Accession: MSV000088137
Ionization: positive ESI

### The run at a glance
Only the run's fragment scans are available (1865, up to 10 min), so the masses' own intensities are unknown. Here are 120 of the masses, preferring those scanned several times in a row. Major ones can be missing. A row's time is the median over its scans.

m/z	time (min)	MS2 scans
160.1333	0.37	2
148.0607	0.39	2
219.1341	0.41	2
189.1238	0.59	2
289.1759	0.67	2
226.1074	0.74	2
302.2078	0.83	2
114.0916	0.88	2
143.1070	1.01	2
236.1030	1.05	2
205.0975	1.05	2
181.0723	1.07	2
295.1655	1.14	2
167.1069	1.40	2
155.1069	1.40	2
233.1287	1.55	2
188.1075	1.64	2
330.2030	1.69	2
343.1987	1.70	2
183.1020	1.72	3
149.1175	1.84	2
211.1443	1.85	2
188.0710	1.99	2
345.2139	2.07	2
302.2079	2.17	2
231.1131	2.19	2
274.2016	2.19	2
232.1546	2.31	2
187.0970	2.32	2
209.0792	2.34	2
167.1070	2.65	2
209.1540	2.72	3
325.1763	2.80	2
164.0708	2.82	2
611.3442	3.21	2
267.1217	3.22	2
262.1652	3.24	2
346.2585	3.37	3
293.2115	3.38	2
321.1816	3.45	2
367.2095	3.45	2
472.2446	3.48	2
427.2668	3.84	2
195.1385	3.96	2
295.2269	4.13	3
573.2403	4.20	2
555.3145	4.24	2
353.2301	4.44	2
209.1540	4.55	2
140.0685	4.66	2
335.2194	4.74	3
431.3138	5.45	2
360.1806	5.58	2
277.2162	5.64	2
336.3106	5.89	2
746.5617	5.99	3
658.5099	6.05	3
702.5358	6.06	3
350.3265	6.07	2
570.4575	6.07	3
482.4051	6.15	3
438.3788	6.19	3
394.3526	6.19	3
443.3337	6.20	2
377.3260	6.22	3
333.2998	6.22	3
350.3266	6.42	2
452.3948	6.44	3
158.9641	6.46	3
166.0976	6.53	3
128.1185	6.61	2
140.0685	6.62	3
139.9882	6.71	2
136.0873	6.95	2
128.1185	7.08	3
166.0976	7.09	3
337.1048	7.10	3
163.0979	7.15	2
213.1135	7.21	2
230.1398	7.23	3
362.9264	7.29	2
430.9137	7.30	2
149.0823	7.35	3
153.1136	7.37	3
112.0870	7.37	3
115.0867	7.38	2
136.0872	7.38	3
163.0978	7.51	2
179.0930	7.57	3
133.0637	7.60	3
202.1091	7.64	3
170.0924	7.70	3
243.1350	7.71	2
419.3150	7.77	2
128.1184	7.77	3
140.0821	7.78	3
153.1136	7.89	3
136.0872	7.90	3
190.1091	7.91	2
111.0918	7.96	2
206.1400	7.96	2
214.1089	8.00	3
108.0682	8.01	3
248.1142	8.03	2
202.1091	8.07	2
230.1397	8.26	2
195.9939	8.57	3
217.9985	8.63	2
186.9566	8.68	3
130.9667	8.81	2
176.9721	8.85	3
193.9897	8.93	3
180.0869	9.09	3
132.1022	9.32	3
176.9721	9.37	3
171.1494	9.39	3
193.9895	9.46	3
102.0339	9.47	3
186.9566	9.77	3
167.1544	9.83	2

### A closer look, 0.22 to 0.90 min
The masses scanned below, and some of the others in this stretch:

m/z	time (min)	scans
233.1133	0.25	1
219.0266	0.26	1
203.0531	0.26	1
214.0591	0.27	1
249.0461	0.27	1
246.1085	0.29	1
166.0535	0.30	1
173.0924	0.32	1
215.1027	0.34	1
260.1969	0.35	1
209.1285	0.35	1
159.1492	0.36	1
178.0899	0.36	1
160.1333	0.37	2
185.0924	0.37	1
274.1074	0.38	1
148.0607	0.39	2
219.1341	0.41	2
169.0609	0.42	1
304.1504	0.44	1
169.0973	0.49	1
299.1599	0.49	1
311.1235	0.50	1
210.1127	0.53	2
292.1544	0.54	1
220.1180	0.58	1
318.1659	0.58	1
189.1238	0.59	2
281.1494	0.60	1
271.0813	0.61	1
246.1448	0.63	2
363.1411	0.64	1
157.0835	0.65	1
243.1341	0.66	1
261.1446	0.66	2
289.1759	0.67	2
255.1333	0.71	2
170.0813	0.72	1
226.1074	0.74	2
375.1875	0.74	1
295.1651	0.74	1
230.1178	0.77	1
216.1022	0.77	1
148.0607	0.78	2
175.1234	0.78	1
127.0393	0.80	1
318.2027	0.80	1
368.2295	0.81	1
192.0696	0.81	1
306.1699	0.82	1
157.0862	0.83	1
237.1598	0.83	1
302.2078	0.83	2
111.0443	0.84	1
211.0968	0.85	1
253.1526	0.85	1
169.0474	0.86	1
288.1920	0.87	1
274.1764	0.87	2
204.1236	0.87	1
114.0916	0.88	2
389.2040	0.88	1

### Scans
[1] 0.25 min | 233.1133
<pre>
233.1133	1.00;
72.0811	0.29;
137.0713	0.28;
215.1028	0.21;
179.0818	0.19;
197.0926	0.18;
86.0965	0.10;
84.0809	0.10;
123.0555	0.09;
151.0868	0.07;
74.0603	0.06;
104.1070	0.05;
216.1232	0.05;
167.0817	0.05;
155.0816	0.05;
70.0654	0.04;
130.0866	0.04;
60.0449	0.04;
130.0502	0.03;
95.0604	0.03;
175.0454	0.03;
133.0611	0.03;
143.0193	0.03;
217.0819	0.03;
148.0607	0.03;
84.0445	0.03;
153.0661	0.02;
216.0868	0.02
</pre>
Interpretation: Likely formula C9H16N2O5 ([M+H]+, ion C9H17N2O5+).
Annotated peaks: 60.0449 C2H6NO+ (loss of C7H11NO4); 70.0654 C4H8N+ (loss of C5H9NO5); 72.0811 C4H10N+ (loss of C5H7NO5); 74.0603 C3H8NO+ (loss of C6H9NO4); 84.0445 C4H6NO+ (loss of C5H11NO4); 84.0809 C5H10N+ (loss of C4H7NO5); 86.0965 C5H12N+ (loss of C4H5NO5); 95.0604 C5H7N2+ (loss of C4H10O5); 104.1070 C5H14NO+ (loss of C4H3NO4); 123.0555 C6H7N2O+; 130.0502 C5H8NO3+ (loss of C4H9NO2); 130.0866 C6H12NO2+ (loss of C3H5NO3); 133.0611 C4H9N2O3+ (loss of C5H8O2); 137.0713 C7H9N2O+; 148.0607 C5H10NO4+ (loss of C4H7NO); 151.0868 C8H11N2O+; 153.0661 C7H9N2O2+; 155.0816 C7H11N2O2+ (loss of C2H6O3); 167.0817 C8H11N2O2+; 179.0818 C9H11N2O2+ (loss of 3 H2O); 197.0926 C9H13N2O3+ (loss of 2 H2O); 215.1028 C9H15N2O4+ (loss of H2O); 216.0868 C9H14NO5+ (loss of NH3); 217.0819 C8H13N2O5+ (loss of CH4); 233.1133 C9H17N2O5+ (precursor)

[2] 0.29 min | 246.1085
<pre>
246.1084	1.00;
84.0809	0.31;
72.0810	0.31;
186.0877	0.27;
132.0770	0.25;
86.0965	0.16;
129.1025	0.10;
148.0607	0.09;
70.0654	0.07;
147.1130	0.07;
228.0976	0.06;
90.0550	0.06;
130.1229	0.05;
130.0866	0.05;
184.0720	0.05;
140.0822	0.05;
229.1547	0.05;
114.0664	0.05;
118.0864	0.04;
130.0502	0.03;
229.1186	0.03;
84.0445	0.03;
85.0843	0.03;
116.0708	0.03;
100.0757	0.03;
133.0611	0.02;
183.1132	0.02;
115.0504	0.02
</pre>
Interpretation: Composition C9H16N3O5+; not identified further.
Annotated peaks: 70.0654 C4H8N+ (loss of C5H8N2O5); 72.0810 C4H10N+ (loss of C5H6N2O5); 84.0445 C4H6NO+ (loss of C5H10N2O4); 84.0809 C5H10N+ (loss of C4H6N2O5); 86.0965 C5H12N+ (loss of C4H4N2O5); 90.0550 C3H8NO2+ (loss of C6H8N2O3); 100.0757 C5H10NO+ (loss of C4H6N2O4); 114.0664 C4H8N3O+ (loss of C5H8O4); 115.0504 C4H7N2O2+ (loss of C5H9NO3); 116.0708 C5H10NO2+ (loss of C4H6N2O3); 118.0864 C5H12NO2+ (loss of C4H4N2O3); 129.1025 C6H13N2O+ (loss of C3H3NO4); 130.0502 C5H8NO3+ (loss of C4H8N2O2); 130.0866 C6H12NO2+ (loss of C3H4N2O3); 130.1229 C7H16NO+ (loss of C2N2O4); 132.0770 C4H10N3O2+ (loss of C5H6O3); 133.0611 C4H9N2O3+ (loss of C5H7NO2); 140.0822 C6H10N3O+ (loss of C3H6O4); 147.1130 C6H15N2O2+ (loss of C3HNO3); 148.0607 C5H10NO4+ (loss of C4H6N2O); 186.0877 C7H12N3O3+ (loss of C2H4O2); 228.0976 C9H14N3O4+ (loss of H2O); 246.1084 C9H16N3O5+ (precursor)

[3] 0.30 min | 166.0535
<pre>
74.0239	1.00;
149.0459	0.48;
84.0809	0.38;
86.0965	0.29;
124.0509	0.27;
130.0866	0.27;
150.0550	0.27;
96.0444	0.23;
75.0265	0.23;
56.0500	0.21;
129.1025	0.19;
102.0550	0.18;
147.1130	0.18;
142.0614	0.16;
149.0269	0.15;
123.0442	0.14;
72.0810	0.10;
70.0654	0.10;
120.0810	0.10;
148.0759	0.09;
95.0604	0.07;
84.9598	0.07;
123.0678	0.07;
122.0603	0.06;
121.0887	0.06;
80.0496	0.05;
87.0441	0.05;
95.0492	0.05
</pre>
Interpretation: [M+H]+ of C5H11NO3S; best candidate, uncertain: Methionine sulfoxide, C[S+]([O-])CCC(N)C(=O)O.
Annotated peaks: 56.0500 C3H6N+ (loss of C2H6O3S); 70.0654 C4H8N+ (loss of CH4O3S); 72.0810 C4H10N+ (loss of CH2O3S); 74.0239 C2H4NO2+ (loss of C3H8OS); 80.0496 C5H6N+; 84.0809 C5H10N+ (loss of H2O3S); 86.0965 C5H12N+ (loss of SO3); 87.0441 C4H7O2+ (loss of CH5NOS); 96.0444 C5H6NO+; 102.0550 C4H8NO2+ (loss of CH4OS); 149.0269 C5H9O3S+ (loss of NH3)
Ranked candidates: Methionine sulfoxide, C[S+]([O-])CCC(N)C(=O)O as [M+H]+ 0.58; 2-amino-4-[hydroxy(methyl)sulfonio]butanoate, C[S+](O)CCC(N)C(=O)O as [M]+ 0.05; none of these 0.37

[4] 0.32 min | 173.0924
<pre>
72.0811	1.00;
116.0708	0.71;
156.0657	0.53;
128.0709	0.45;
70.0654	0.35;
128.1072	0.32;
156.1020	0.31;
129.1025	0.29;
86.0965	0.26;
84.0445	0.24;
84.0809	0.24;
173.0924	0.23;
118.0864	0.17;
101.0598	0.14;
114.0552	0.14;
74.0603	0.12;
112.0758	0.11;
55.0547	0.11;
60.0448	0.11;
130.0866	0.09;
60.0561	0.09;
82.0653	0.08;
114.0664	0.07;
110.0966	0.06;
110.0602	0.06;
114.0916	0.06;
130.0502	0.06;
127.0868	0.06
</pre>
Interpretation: Likely formula C7H12N2O3 ([M+H]+, ion C7H13N2O3+).
Annotated peaks: 55.0547 C4H7+ (loss of C3H6N2O3); 60.0448 C2H6NO+ (loss of C5H7NO2); 70.0654 C4H8N+ (loss of C3H5NO3); 72.0811 C4H10N+ (loss of C3H3NO3); 74.0603 C3H8NO+ (loss of C4H5NO2); 82.0653 C5H8N+ (loss of C2H5NO3); 84.0445 C4H6NO+ (loss of C3H7NO2); 84.0809 C5H10N+ (loss of C2H3NO3); 86.0965 C5H12N+ (loss of C2HNO3); 101.0598 C5H9O2+ (loss of C2H4N2O); 110.0602 C6H8NO+ (loss of CH5NO2); 112.0758 C6H10NO+ (loss of CH3NO2); 114.0552 C5H8NO2+ (loss of C2H5NO); 114.0916 C6H12NO+ (loss of CHNO2); 116.0708 C5H10NO2+ (loss of C2H3NO); 118.0864 C5H12NO2+ (loss of C2HNO); 127.0868 C6H11N2O+ (loss of CH2O2); 128.0709 C6H10NO2+ (loss of CH3NO); 129.1025 C6H13N2O+ (loss of CO2); 130.0502 C5H8NO3+ (loss of C2H5N); 130.0866 C6H12NO2+ (loss of HNCO); 156.0657 C7H10NO3+ (loss of NH3); 173.0924 C7H13N2O3+ (precursor)
Ranked candidates for C7H12N2O3 [M+H]+: Glycyl-L-proline, NCC(=O)N1CCCC1C(=O)O 0.27; none of these 0.73

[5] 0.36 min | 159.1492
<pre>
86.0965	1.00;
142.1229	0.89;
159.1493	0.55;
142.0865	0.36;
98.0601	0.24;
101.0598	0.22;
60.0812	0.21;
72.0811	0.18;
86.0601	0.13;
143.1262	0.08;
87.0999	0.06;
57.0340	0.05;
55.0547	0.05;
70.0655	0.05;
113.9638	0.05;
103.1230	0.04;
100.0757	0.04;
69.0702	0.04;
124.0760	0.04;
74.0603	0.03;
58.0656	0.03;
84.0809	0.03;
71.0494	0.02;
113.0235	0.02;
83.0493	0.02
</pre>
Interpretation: Likely formula C8H18N2O ([M+H]+, ion C8H19N2O+).
Annotated peaks: 55.0547 C4H7+ (loss of C4H12N2O); 57.0340 C3H5O+ (loss of C5H14N2); 60.0812 C3H10N+ (loss of C5H9NO); 70.0655 C4H8N+ (loss of C4H11NO); 72.0811 C4H10N+ (loss of C4H9NO); 86.0601 C4H8NO+ (loss of C4H11N); 86.0965 C5H12N+ (loss of C3H7NO); 100.0757 C5H10NO+ (loss of C3H9N); 103.1230 C5H15N2+ (loss of C3H4O); 142.1229 C8H16NO+ (loss of NH3); 159.1493 C8H19N2O+ (precursor)
Ranked candidates for C8H18N2O [M+H]+: C3:0 Cadaverine, CCC(=O)NCCCCCN 0.22; none of these 0.78

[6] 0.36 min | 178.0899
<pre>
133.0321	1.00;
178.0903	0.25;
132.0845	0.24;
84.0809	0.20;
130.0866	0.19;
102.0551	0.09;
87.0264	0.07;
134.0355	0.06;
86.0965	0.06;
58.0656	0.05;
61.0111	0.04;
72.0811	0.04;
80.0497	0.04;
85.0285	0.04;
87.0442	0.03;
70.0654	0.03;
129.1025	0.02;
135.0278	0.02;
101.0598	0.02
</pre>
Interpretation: Likely formula C7H15NO2S ([M+H]+, ion C7H16NO2S+).
Annotated peaks: 58.0656 C3H8N+ (loss of C4H8O2S); 61.0111 C2H5S+ (loss of C5H11NO2); 84.0809 C5H10N+ (loss of C2H6O2S); 86.0965 C5H12N+ (loss of C2H4O2S); 87.0264 C4H7S+ (loss of C3H9NO2); 102.0551 C4H8NO2+ (loss of C3H8S); 130.0866 C6H12NO2+ (loss of CH4S); 132.0845 C6H14NS+ (loss of CH2O2); 133.0321 C5H9O2S+ (loss of C2H7N); 178.0903 C7H16NO2S+ (precursor)
Ranked candidates for C7H15NO2S [M+H]+: 2-(dimethylamino)-4-methylsulfanylbutanoic acid, CSCCC(C(=O)O)N(C)C 0.35; 2-(ethylamino)-4-methylsulfanylbutanoic acid, CCNC(CCSC)C(=O)O 0.06; none of these 0.59

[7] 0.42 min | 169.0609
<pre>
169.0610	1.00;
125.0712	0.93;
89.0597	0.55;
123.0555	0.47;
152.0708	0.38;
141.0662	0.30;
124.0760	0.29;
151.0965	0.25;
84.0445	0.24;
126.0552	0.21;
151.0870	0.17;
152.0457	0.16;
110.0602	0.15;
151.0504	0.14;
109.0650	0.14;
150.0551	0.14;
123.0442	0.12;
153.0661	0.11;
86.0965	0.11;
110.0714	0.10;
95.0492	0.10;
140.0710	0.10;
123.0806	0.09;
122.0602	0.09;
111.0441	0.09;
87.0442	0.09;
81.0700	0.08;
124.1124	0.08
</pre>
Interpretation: Likely formula C7H8N2O3 ([M+H]+, ion C7H9N2O3+).

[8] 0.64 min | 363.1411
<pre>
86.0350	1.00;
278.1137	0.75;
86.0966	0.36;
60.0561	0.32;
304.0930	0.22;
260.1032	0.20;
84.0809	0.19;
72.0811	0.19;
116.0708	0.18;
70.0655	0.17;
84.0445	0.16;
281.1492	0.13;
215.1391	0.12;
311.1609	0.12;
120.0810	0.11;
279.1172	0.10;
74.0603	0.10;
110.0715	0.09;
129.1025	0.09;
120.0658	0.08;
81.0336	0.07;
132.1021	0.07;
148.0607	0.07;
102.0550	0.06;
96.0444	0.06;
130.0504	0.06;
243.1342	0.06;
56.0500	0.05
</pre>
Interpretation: By mass alone: 148.0607 C5H10NO4+, 132.1021 C6H14NO2+, 130.0504 C5H8NO3+, 129.1025 C6H13N2O+, 120.0810 C8H10N+, 120.0658 C4H10NO3+, 116.0708 C5H10NO2+, 110.0715 C5H8N3+, 102.0550 C4H8NO2+, 96.0444 C5H6NO+, 86.0966 C5H12N+, 84.0809 C5H10N+, 84.0445 C4H6NO+, 81.0336 C5H5O+, 74.0603 C3H8NO+, 72.0811 C4H10N+, 70.0655 C4H8N+, 56.0500 C3H6N+. Possible markers: 86.0966 (leucine or isoleucine immonium), 84.0809 (lysine or pipecolate immonium), 84.0445 (glutamate or glutamine fragment). Ranked ion formulas (unconfirmed): C15H19N6O5+ 0.41. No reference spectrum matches.

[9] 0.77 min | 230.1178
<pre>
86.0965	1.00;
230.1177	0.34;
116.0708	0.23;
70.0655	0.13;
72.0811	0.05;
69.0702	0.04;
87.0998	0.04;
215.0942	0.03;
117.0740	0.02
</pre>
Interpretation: Likely formula C14H15NO2 ([M+H]+, ion C14H16NO2+).

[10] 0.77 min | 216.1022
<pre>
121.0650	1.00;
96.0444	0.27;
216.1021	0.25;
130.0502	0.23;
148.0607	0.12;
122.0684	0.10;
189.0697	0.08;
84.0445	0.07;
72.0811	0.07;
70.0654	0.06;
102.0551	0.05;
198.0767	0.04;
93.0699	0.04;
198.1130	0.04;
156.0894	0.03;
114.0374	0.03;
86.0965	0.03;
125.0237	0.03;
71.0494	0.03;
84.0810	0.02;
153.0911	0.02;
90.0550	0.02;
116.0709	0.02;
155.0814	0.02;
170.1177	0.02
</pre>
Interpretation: Best ion formula, uncertain: C13H14NO2+.
Annotated peaks: 70.0654 C4H8N+ (loss of C9H6O2); 84.0445 C4H6NO+ (loss of C9H8O); 96.0444 C5H6NO+ (loss of C8H8O); 102.0551 C4H8NO2+ (loss of C9H6); 121.0650 C8H9O+ (loss of C5H5NO); 216.1021 C13H14NO2+ (precursor)

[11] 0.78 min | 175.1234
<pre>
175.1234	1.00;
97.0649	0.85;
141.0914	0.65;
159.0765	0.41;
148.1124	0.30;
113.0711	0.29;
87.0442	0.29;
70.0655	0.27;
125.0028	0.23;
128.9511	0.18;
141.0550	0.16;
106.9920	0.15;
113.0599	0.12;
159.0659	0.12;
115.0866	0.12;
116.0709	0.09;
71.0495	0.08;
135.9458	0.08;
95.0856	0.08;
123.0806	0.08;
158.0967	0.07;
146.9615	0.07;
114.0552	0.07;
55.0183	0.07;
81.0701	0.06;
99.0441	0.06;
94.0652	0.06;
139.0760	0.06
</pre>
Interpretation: Best ion formula, uncertain: C11H15N2+. Some main peaks are unassigned, so the spectrum may be mixed.

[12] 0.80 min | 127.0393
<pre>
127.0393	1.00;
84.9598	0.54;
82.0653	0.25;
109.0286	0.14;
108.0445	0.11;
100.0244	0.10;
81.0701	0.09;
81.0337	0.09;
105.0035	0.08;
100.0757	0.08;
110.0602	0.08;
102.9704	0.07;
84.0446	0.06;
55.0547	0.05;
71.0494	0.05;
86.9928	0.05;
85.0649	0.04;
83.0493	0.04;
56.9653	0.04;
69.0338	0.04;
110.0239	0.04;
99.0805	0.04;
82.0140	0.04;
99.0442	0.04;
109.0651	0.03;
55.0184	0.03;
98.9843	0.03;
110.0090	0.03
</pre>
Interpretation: Best ion formula, uncertain: C6H7O3+. A better scan would help confirm this.

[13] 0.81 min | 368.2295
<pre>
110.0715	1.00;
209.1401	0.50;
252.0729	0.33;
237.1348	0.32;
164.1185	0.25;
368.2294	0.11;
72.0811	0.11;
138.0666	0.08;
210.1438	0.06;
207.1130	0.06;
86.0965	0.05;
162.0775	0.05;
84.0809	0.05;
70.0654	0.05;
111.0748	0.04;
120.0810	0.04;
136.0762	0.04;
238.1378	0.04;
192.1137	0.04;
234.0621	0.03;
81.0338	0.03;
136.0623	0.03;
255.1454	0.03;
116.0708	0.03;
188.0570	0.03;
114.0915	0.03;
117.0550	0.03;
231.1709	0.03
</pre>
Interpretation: Likely formula C17H29N5O4 ([M+H]+, ion C17H30N5O4+).
Annotated peaks: 70.0654 C4H8N+; 72.0811 C4H10N+; 84.0809 C5H10N+; 86.0965 C5H12N+; 110.0715 C5H8N3+; 120.0810 C8H10N+; 138.0666 C6H8N3O+; 162.0775 C7H8N5+; 164.1185 C9H14N3+; 207.1130 C11H15N2O2+ (loss of C6H15N3O2); 209.1401 C10H17N4O+ (loss of C7H13NO3); 237.1348 C11H17N4O2+ (loss of C6H13NO2); 368.2294 C17H30N5O4+ (precursor)
Ranked candidates for C17H29N5O4 [M+H]+: CCC(C)C(NC(=O)C(NC(=O)C(N)Cc1cnc[nH]1)C(C)C)C(=O)O 0.17; CC(C)CC(NC(=O)C(NC(=O)C(N)Cc1cnc[nH]1)C(C)C)C(=O)O 0.06; none of these 0.77

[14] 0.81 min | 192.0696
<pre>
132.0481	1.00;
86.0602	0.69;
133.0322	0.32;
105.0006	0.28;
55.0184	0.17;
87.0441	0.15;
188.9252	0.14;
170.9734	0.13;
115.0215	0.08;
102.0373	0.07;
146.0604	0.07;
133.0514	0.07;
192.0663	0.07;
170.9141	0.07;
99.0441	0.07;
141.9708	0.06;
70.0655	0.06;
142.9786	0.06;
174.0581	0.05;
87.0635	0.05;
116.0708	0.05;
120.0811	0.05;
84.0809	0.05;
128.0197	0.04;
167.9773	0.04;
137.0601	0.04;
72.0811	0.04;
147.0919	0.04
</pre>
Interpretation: [M+H]+ of C7H13NO3S, probably 3-(2-acetamidoethylsulfanyl)propanoic acid, CC(=O)NCCSCCC(=O)O.
Annotated peaks: 55.0184 C3H3O+ (loss of C4H11NO2S); 70.0655 C4H8N+ (loss of C3H6O3S); 84.0809 C5H10N+ (loss of C2H4O3S); 86.0602 C4H8NO+ from *CCNC(C)=O; 87.0441 C4H7O2+ (loss of C3H7NOS); 99.0441 C5H7O2+ (loss of C2H7NOS); 102.0373 C4H8NS+ (loss of C3H6O3); 105.0006 C3H5O2S+ (loss of C4H9NO); 115.0215 C5H7OS+ (loss of C2H7NO2); 116.0708 C5H10NO2+ (loss of C2H4OS); 132.0481 C5H10NOS+ from *CSCCNC(C)=O; 133.0322 C5H9O2S+ from *CCSCCC(=O)O; 174.0581 C7H12NO2S+ (loss of H2O)
Ranked candidates for C7H13NO3S [M+H]+: 3-(2-acetamidoethylsulfanyl)propanoic acid, CC(=O)NCCSCCC(=O)O 0.71; none of these 0.29

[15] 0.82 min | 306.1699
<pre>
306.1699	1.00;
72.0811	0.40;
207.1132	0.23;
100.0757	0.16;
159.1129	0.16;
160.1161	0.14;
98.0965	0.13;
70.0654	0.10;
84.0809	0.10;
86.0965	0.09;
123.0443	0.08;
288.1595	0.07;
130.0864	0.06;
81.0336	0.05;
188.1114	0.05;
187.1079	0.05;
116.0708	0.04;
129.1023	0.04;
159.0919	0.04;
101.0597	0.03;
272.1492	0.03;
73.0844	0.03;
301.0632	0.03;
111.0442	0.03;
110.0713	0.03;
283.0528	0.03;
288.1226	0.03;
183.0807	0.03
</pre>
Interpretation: Best ion formula, uncertain: C17H24NO4+.
Annotated peaks: 70.0654 C4H8N+; 72.0811 C4H10N+; 81.0336 C5H5O+; 84.0809 C5H10N+; 86.0965 C5H12N+; 98.0965 C6H12N+; 100.0757 C5H10NO+; 101.0597 C5H9O2+; 111.0442 C6H7O2+ (loss of C11H17NO2); 116.0708 C5H10NO2+ (loss of C12H14O2); 123.0443 C7H7O2+ (loss of C10H17NO2); 130.0864 C6H12NO2+ (loss of C11H12O2); 288.1595 C17H22NO3+ (loss of H2O); 306.1699 C17H24NO4+ (precursor)

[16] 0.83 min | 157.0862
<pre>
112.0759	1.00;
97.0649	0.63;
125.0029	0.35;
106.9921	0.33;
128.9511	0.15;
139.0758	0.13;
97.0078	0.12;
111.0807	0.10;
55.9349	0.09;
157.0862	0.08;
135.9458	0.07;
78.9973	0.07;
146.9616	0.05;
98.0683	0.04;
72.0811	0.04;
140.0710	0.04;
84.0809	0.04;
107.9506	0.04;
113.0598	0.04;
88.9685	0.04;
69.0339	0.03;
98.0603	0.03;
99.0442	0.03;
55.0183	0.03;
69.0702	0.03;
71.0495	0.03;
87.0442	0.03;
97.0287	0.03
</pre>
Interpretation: Likely formula C8H12O3 ([M+H]+, ion C8H13O3+). Some main peaks are unassigned, so the spectrum may be mixed.

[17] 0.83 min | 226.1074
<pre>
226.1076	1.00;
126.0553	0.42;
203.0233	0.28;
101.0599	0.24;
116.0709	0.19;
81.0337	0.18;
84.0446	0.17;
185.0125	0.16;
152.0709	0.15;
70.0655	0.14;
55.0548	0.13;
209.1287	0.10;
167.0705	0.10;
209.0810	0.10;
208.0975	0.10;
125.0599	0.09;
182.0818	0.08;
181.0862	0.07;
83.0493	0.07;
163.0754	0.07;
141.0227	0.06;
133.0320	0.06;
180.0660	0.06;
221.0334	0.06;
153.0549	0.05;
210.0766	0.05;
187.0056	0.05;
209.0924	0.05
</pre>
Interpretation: Likely formula C11H15NO4 ([M+H]+, ion C11H16NO4+).
Annotated peaks: 55.0548 C4H7+ (loss of C7H9NO4); 70.0655 C4H8N+ (loss of C7H8O4); 81.0337 C5H5O+ (loss of C6H11NO3); 83.0493 C5H7O+ (loss of C6H9NO3); 84.0446 C4H6NO+ (loss of C7H10O3); 101.0599 C5H9O2+ (loss of C6H7NO2); 116.0709 C5H10NO2+ (loss of C6H6O2); 125.0599 C7H9O2+ (loss of C4H7NO2); 126.0553 C6H8NO2+ (loss of C5H8O2); 152.0709 C8H10NO2+ (loss of C3H6O2); 153.0549 C8H9O3+ (loss of C3H7NO); 163.0754 C10H11O2+ (loss of CH5NO2); 167.0705 C9H11O3+ (loss of C2H5NO); 180.0660 C9H10NO3+ (loss of C2H6O); 181.0862 C10H13O3+ (loss of CH3NO); 182.0818 C9H12NO3+ (loss of C2H4O); 208.0975 C11H14NO3+ (loss of H2O); 209.0810 C11H13O4+ (loss of NH3); 210.0766 C10H12NO4+ (loss of CH4); 226.1076 C11H16NO4+ (precursor)

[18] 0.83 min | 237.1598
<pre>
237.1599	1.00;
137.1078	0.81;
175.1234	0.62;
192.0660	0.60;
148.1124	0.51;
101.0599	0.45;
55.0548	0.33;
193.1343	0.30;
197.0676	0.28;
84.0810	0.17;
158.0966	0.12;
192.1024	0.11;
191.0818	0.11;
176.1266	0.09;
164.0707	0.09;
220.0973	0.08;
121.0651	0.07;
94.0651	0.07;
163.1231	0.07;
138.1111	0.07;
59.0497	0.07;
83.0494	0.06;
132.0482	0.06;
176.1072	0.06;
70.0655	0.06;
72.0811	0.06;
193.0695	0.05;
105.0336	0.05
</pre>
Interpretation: Best ion formula, uncertain: C13H21N2O2+.
Annotated peaks: 55.0548 C4H7+ (loss of C9H14N2O2); 59.0497 C3H7O+ (loss of C10H14N2O); 70.0655 C4H8N+ (loss of C9H13NO2); 72.0811 C4H10N+ (loss of C9H11NO2); 83.0494 C5H7O+ (loss of C8H14N2O); 84.0810 C5H10N+ (loss of C8H11NO2); 94.0651 C6H8N+ (loss of C7H13NO2); 101.0599 C5H9O2+ (loss of C8H12N2); 105.0336 C7H5O+ (loss of C6H16N2O); 121.0651 C8H9O+ (loss of C5H12N2O); 137.1078 C8H13N2+ (loss of C5H8O2); 148.1124 C10H14N+ (loss of C3H7NO2); 158.0966 C11H12N+; 163.1231 C10H15N2+ (loss of C3H6O2); 164.0707 C9H10NO2+ (loss of C4H11N); 175.1234 C11H15N2+ (loss of C2H6O2); 176.1072 C11H14NO+ (loss of C2H7NO); 192.1024 C11H14NO2+ (loss of C2H7N); 193.1343 C11H17N2O+ (loss of C2H4O); 237.1599 C13H21N2O2+ (precursor)

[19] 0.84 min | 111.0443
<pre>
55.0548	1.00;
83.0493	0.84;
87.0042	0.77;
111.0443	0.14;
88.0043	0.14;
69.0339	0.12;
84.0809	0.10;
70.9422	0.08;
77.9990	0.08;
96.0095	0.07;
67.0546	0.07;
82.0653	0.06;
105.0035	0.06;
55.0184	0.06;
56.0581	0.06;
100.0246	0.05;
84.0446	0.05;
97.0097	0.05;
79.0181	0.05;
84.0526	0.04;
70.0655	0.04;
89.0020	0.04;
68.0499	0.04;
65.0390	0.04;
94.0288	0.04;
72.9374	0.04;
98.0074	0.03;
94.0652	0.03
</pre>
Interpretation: Mass differences fit CO to 83.0493, C2H2O to 69.0339. By mass alone: 83.0493 C5H7O+, 69.0339 C4H5O+, 67.0546 C5H7+, 55.0548 C4H7+, 55.0184 C3H3O+. No formula scored well. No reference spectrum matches.

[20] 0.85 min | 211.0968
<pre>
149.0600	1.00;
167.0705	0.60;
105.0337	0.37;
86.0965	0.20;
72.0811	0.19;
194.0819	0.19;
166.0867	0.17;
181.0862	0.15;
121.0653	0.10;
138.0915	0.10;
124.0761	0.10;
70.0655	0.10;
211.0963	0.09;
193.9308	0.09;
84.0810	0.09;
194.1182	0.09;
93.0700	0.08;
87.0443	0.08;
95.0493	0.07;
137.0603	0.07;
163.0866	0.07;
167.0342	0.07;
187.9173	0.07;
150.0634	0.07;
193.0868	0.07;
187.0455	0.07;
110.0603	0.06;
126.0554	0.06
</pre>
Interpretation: Mass differences fit CH2O to 181.0862. By mass alone: 166.0867 C9H12NO2+, 138.0915 C8H12NO+, 137.0603 C8H9O2+, 121.0653 C8H9O+, 95.0493 C6H7O+, 93.0700 C7H9+, 87.0443 C4H7O2+, 72.0811 C4H10N+, 70.0655 C4H8N+. No formula scored well. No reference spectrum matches.

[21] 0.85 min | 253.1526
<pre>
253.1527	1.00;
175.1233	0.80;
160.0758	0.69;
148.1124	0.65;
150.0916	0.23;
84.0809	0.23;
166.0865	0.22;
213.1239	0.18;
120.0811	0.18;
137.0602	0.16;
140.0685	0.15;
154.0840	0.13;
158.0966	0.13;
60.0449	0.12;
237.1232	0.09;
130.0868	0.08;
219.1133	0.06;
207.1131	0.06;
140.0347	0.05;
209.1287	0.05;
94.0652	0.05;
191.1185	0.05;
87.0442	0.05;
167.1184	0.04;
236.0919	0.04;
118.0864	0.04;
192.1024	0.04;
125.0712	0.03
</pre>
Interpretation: Likely formula C11H22N2O3 ([M+Na]+, ion C11H22N2NaO3+). A better scan would help confirm this.
Annotated peaks: 60.0449 C2H6NO+ (loss of C9H16NNaO2); 84.0809 C5H10N+ (loss of C6H12NNaO3); 87.0442 C4H7O2+ (loss of C7H15N2NaO); 94.0652 C6H8N+; 118.0864 C5H12NO2+ (loss of C6H10NNaO); 120.0811 C8H10N+; 125.0712 C6H9N2O+; 130.0868 C6H12NO2+ (loss of C5H10NNaO); 137.0602 C8H9O2+; 140.0685 C5H11NNaO2+ (loss of C6H11NO); 148.1124 C10H14N+; 150.0916 C9H12NO+; 154.0840 C6H13NNaO2+ (loss of C5H9NO); 158.0966 C11H12N+; 166.0865 C9H12NO2+; 167.1184 C9H15N2O+; 175.1233 C11H15N2+; 253.1527 C11H22N2NaO3+ (precursor)

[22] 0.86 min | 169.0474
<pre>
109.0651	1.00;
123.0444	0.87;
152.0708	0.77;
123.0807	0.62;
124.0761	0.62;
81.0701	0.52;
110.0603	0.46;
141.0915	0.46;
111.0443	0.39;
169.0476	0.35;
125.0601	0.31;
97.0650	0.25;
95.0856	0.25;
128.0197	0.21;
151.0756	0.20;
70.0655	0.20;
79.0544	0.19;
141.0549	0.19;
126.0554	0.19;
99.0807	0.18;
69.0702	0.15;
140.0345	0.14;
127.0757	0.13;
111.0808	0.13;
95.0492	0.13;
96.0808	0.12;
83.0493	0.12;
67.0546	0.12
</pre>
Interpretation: By mass alone: 140.0345 C6H6NO3+, 97.0650 C6H9O+, 83.0493 C5H7O+, 69.0702 C5H9+, 67.0546 C5H7+. No formula scored well. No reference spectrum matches.

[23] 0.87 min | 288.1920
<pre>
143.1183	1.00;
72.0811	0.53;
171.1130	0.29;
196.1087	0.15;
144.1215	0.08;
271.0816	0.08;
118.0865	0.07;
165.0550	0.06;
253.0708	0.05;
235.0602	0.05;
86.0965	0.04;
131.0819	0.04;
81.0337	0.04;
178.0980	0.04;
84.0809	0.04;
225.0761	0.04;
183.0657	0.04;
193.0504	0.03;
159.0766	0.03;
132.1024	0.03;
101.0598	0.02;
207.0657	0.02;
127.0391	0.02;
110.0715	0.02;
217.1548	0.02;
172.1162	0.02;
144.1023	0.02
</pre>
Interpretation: [M+H]+ of C13H25N3O4; a weak lead is Ala-Val-Val, CC(N)C(=O)NC(C(=O)NC(C(=O)O)C(C)C)C(C)C or something close to it.
Annotated peaks: 72.0811 C4H10N+; 81.0337 C5H5O+; 84.0809 C5H10N+; 86.0965 C5H12N+; 118.0865 C5H12NO2+ (loss of C8H14N2O2); 131.0819 C5H11N2O2+ (loss of C8H15NO2); 143.1183 C7H15N2O+ (loss of C6H11NO3); 171.1130 C8H15N2O2+ (loss of C5H11NO2); 196.1087 C11H16O3+•

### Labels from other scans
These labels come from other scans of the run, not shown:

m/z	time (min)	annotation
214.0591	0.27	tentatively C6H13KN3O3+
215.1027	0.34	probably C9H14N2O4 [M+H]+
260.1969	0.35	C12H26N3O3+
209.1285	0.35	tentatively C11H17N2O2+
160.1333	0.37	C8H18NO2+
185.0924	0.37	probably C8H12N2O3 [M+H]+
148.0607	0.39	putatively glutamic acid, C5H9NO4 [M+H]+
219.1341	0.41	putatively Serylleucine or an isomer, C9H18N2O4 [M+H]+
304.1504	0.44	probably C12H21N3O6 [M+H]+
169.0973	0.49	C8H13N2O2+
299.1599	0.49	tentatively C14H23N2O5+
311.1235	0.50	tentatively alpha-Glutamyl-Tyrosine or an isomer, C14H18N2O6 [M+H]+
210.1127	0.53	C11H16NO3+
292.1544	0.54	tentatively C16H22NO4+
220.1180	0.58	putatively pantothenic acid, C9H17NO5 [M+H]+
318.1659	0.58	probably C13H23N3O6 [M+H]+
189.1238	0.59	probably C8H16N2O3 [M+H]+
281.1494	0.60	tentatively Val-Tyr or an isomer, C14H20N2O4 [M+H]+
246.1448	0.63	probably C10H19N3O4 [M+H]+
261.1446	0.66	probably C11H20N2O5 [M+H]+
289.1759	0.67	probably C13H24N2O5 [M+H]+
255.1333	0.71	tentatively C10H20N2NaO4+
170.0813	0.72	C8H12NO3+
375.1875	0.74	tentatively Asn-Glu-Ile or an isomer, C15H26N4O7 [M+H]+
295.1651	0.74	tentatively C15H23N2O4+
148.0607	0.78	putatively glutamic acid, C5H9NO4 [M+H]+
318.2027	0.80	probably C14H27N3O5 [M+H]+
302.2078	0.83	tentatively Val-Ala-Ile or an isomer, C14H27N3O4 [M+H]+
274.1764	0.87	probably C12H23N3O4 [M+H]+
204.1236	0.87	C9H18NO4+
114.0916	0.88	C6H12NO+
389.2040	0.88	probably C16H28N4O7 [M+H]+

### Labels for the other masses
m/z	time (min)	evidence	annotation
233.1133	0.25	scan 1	probably C9H16N2O5 [M+H]+
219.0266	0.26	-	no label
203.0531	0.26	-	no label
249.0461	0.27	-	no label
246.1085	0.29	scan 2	C9H16N3O5+
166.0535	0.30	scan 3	tentatively Methionine sulfoxide, C5H11NO3S [M+H]+
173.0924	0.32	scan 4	probably C7H12N2O3 [M+H]+
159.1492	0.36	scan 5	probably C8H18N2O [M+H]+
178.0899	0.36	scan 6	probably C7H15NO2S [M+H]+
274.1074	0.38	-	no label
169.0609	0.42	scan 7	probably C7H8N2O3 [M+H]+
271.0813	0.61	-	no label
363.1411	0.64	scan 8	no label
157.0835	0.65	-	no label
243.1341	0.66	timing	probably [M+NH4]+ of the molecule that gives 226.1074 (C11H15NO4)
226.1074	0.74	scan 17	probably C11H15NO4 [M+H]+
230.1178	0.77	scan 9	probably C14H15NO2 [M+H]+
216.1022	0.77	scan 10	tentatively C13H14NO2+
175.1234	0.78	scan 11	tentatively C11H15N2+ (the spectrum may be mixed)
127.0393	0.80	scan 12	tentatively C6H7O3+
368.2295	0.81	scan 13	probably C17H29N5O4 [M+H]+
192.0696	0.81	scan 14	likely 3-(2-acetamidoethylsulfanyl)propanoic acid, C7H13NO3S [M+H]+
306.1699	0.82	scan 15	tentatively C17H24NO4+
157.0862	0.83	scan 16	probably C8H12O3 [M+H]+ (the spectrum may be mixed)
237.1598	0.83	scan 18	tentatively C13H21N2O2+
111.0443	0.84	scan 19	no label
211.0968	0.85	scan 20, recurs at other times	no label (perhaps background, or a peak's tail)
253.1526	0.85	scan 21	probably C11H22N2O3 [M+Na]+
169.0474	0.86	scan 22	no label
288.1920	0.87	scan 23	tentatively Ala-Val-Val or an isomer, C13H25N3O4 [M+H]+

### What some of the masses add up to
- At 0.74 min, 2 masses probably come from one molecule, C11H15NO4: 226.1074 [M+H]+ and 243.1341 [M+NH4]+.